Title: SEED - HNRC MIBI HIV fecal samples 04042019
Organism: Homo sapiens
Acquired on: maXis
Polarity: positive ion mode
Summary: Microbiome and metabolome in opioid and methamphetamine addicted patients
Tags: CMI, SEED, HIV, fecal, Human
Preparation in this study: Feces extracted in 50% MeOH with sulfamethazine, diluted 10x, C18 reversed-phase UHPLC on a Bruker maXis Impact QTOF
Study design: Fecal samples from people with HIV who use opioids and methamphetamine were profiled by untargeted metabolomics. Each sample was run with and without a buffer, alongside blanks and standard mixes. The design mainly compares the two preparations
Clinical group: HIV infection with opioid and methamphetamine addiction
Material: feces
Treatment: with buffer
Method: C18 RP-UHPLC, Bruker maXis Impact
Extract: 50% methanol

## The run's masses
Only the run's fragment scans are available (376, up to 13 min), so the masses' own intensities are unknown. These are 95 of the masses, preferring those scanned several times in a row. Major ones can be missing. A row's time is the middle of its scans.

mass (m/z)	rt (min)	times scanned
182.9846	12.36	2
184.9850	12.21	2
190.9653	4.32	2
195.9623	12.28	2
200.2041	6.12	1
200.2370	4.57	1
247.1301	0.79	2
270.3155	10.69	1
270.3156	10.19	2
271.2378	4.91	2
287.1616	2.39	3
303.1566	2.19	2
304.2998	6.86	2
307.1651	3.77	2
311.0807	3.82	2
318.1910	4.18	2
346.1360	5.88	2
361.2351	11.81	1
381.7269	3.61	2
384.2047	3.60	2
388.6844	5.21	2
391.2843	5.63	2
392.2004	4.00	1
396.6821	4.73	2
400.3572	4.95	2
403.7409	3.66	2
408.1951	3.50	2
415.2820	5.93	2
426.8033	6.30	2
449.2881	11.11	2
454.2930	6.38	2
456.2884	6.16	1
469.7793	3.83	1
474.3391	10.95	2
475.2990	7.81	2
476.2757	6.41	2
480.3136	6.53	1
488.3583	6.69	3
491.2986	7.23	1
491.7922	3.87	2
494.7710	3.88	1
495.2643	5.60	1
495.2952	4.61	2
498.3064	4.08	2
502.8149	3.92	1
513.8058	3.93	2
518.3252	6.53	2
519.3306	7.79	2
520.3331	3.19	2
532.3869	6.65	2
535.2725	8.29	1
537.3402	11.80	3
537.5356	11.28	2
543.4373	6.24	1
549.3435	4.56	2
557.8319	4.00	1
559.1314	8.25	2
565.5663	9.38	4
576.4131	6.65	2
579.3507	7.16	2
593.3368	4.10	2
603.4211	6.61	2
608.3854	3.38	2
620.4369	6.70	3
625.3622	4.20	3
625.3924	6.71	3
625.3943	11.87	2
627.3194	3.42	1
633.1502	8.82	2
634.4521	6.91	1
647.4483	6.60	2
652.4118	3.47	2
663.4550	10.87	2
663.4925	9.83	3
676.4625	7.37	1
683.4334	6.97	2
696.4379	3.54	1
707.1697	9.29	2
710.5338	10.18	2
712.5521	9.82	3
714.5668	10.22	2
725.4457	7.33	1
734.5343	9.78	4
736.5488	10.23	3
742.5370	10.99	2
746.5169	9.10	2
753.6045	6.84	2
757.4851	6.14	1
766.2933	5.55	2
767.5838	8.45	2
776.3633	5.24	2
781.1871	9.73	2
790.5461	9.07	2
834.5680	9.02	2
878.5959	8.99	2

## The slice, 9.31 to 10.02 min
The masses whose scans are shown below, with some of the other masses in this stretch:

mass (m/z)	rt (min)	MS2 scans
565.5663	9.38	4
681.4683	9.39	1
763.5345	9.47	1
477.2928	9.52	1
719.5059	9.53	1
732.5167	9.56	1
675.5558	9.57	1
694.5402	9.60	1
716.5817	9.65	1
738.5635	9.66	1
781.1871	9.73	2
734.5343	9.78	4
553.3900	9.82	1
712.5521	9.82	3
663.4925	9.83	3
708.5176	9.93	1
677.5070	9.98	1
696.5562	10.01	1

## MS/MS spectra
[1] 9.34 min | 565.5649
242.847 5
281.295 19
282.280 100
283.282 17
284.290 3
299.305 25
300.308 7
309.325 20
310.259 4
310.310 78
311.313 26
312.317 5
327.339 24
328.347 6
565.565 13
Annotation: Best ion formula, uncertain: C36H73N2O2+. The call may need more than this one scan.

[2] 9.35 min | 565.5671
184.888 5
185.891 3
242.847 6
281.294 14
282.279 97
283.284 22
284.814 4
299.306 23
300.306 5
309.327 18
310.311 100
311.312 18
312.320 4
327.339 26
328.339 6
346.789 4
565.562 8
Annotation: Best ion formula, uncertain: C36H73N2O2+. The call may need more than this one scan.

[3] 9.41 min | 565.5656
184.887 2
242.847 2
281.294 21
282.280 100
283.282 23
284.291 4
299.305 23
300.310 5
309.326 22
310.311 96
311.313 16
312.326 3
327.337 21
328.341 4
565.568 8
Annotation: Assigned ions: 327.337 C20H43N2O+, 309.326 C20H41N2+, 299.305 C18H39N2O+. Ion formula C36H73N2O2+; adduct and structure open.

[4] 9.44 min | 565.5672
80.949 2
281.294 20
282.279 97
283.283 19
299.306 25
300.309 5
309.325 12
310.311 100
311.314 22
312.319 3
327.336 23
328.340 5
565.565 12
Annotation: Best ion formula, uncertain: C36H73N2O2+. The call may need more than this one scan.

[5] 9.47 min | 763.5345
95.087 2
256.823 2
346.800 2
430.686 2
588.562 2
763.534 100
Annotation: Best ion formula, uncertain: C42H76NaO10+. This ion alone may not settle the call.

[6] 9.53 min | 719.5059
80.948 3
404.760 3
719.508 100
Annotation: Ion formula C40H72NaO9+; adduct and structure open. This ion alone may not settle the call.

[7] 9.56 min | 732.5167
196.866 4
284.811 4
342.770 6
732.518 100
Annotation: Best ion formula, uncertain: C44H71NNaO6+. A better scan would help confirm this.

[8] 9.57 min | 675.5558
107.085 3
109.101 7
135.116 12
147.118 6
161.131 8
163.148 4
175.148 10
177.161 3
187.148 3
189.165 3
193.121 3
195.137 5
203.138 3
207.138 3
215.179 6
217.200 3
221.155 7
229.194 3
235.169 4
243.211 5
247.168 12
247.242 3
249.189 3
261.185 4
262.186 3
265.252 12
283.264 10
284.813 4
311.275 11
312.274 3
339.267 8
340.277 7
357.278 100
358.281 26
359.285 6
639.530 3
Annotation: Assigned ions: 357.278 C24H37O2+, 265.252 C18H33O+, 247.168 C16H23O2+. Ion C42H75O6+, likely [M+H]+ of C42H74O6; structure open. Confidence 0.87.
Structure candidates for C42H74O6 [M+H]+, most likely first:
CCCCCCC(O)CCCCCCCCCCC(=O)OC1CCC2(C)C(CCC3C2CC(O)C2(C)C(C(C)CCC(=O)O)CCC32)C1 (in silico): 0.08
CCCCCCC(O)CCCCCCCCCCC(=O)OC1CCC2(C)C(C1)CC(O)C1C2CCC2(C)C(C(C)CCC(=O)O)CCC12 (in silico): 0.06
not listed: 0.86

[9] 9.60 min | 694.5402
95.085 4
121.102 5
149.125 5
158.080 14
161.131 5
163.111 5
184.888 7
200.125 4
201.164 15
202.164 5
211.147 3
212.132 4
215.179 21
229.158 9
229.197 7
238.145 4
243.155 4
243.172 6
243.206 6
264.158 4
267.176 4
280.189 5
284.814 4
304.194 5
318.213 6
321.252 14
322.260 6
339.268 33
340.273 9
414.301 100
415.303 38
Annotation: Best ion formula, uncertain: C44H72NO5+. This ion alone may not settle the call.

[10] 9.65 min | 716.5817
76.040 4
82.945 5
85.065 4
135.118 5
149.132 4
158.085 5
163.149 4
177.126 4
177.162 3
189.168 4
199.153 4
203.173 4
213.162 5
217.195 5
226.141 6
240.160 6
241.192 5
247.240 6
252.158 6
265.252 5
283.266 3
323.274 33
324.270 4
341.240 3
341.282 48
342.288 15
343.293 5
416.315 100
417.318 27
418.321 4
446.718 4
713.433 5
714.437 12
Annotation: Assigned product ions: 416.315 C26H42NO3+, 341.282 C24H37O+, 252.158 C14H22NO3+, 247.240 C18H31+. Ion C44H78NO6+, likely [M+H]+ of C44H77NO6; structure open. Confidence 0.88. Likely class: Steroids and steroid derivatives.
Structure candidates for C44H77NO6 [M+H]+, most likely first:
CCCCCCC(O)CCCCCCCCCCC(=O)OC1CCC2(C)C(CCC3C2CCC2(C)C(C(C)CCC(=O)NCC(=O)O)CCC32)C1 (in silico): 0.17
not listed: 0.83

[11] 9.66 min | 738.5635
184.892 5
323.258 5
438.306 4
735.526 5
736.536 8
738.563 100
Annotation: Appears at about the same time as scan 10, and the two masses fit one molecule, C44H77NO6, as [M+H]+ there and [M+Na]+ here. That would make the ion C44H77NNaO6+.

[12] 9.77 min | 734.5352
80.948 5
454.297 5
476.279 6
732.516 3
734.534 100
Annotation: Best ion formula, uncertain: C44H73NNaO6+. A better scan would help confirm this.

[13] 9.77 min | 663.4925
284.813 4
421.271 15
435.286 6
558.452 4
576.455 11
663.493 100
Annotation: Best ion formula, uncertain: C36H68N2NaO7+.

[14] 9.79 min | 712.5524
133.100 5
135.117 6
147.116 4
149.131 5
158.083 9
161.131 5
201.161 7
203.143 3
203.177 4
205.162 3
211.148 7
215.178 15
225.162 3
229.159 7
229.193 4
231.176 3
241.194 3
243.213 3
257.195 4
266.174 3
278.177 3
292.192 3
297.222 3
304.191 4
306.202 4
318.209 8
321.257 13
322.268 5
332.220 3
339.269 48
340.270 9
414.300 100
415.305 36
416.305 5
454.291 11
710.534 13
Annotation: Peaks explained: 321.257 C24H33+, 215.178 C16H23+, 211.148 C16H19+, 161.131 C12H17+, 149.131 C11H17+, 135.117 C10H15+. Ion formula C44H74NO6+; adduct and structure open.

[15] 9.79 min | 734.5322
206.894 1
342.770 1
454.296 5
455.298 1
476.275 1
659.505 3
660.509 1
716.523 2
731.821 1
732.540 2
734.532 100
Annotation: Best ion formula, uncertain: C44H73NNaO6+. A better scan would help confirm this.

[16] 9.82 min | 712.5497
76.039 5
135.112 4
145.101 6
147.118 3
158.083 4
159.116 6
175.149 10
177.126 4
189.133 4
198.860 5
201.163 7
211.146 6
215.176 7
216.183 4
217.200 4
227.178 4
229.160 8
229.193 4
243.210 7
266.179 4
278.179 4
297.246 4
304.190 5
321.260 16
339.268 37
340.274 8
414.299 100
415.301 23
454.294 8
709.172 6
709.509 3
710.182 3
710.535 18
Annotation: Tentatively CCCCCC=CCC=CCCCCCCCC(=O)OC1CCC2(C)C(CCC3C2CC(O)C2(C)C(C(C)CCC(=O)NCC(=O)O)CCC32)C1 or a related isomer (C44H73NO6, [M+H]+). Confidence 0.56.

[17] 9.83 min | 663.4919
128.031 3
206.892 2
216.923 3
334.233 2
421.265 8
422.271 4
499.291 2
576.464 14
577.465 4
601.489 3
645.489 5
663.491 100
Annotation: Ion formula C36H68N2NaO7+; adduct and structure open. A better scan would help confirm this.

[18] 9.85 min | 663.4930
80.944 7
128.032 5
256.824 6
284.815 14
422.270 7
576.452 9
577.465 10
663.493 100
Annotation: Ion formula C36H68N2NaO7+; adduct and structure open. A better scan would help confirm this.

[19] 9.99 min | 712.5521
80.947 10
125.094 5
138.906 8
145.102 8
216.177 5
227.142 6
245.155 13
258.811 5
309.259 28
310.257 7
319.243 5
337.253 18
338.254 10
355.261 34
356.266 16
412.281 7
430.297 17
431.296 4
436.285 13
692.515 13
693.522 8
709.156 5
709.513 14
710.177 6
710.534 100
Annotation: Ion formula C44H74NO6+; adduct and structure open. A better scan would help confirm this.

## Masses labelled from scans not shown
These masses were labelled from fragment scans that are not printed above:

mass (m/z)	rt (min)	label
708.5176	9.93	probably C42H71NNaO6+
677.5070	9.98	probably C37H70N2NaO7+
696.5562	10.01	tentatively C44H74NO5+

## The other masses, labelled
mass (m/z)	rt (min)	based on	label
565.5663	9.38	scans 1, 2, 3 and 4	tentatively C36H73N2O2+
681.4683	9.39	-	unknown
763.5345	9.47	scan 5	tentatively C42H76NaO10+
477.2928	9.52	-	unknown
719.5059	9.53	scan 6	probably C40H72NaO9+
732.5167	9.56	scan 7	tentatively C44H71NNaO6+
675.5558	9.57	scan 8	probably C42H74O6 [M+H]+
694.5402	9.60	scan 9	tentatively C44H72NO5+
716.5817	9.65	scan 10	probably C44H77NO6 [M+H]+
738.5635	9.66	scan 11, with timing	probably [M+Na]+ of the molecule that gives 716.5817 (C44H77NO6)
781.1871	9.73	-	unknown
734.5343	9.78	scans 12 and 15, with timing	probably [M+Na]+ of the molecule that gives 712.5521 (C44H73NO6)
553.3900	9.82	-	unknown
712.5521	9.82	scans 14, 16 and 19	tentatively CCCCCC=CCC=CCCCCCCCC(=O)OC1CCC2(C)C(CCC3C2CC(O)C2(C)C(C(C)CCC(=O)NCC(=O)O)CCC32)C1 or an isomer, C44H73NO6 [M+H]+
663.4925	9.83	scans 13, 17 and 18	tentatively C36H68N2NaO7+

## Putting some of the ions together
- At 9.65 min, 2 masses probably come from one molecule, C44H77NO6: 716.5817 [M+H]+ and 738.5635 [M+Na]+.
- At 9.82 min, 2 masses probably come from one molecule, tentatively CCCCCC=CCC=CCCCCCCCC(=O)OC1CCC2(C)C(CCC3C2CC(O)C2(C)C(C(C)CCC(=O)NCC(=O)O)CCC32)C1 or an isomer (C44H73NO6): 712.5521 [M+H]+ and 734.5343 [M+Na]+.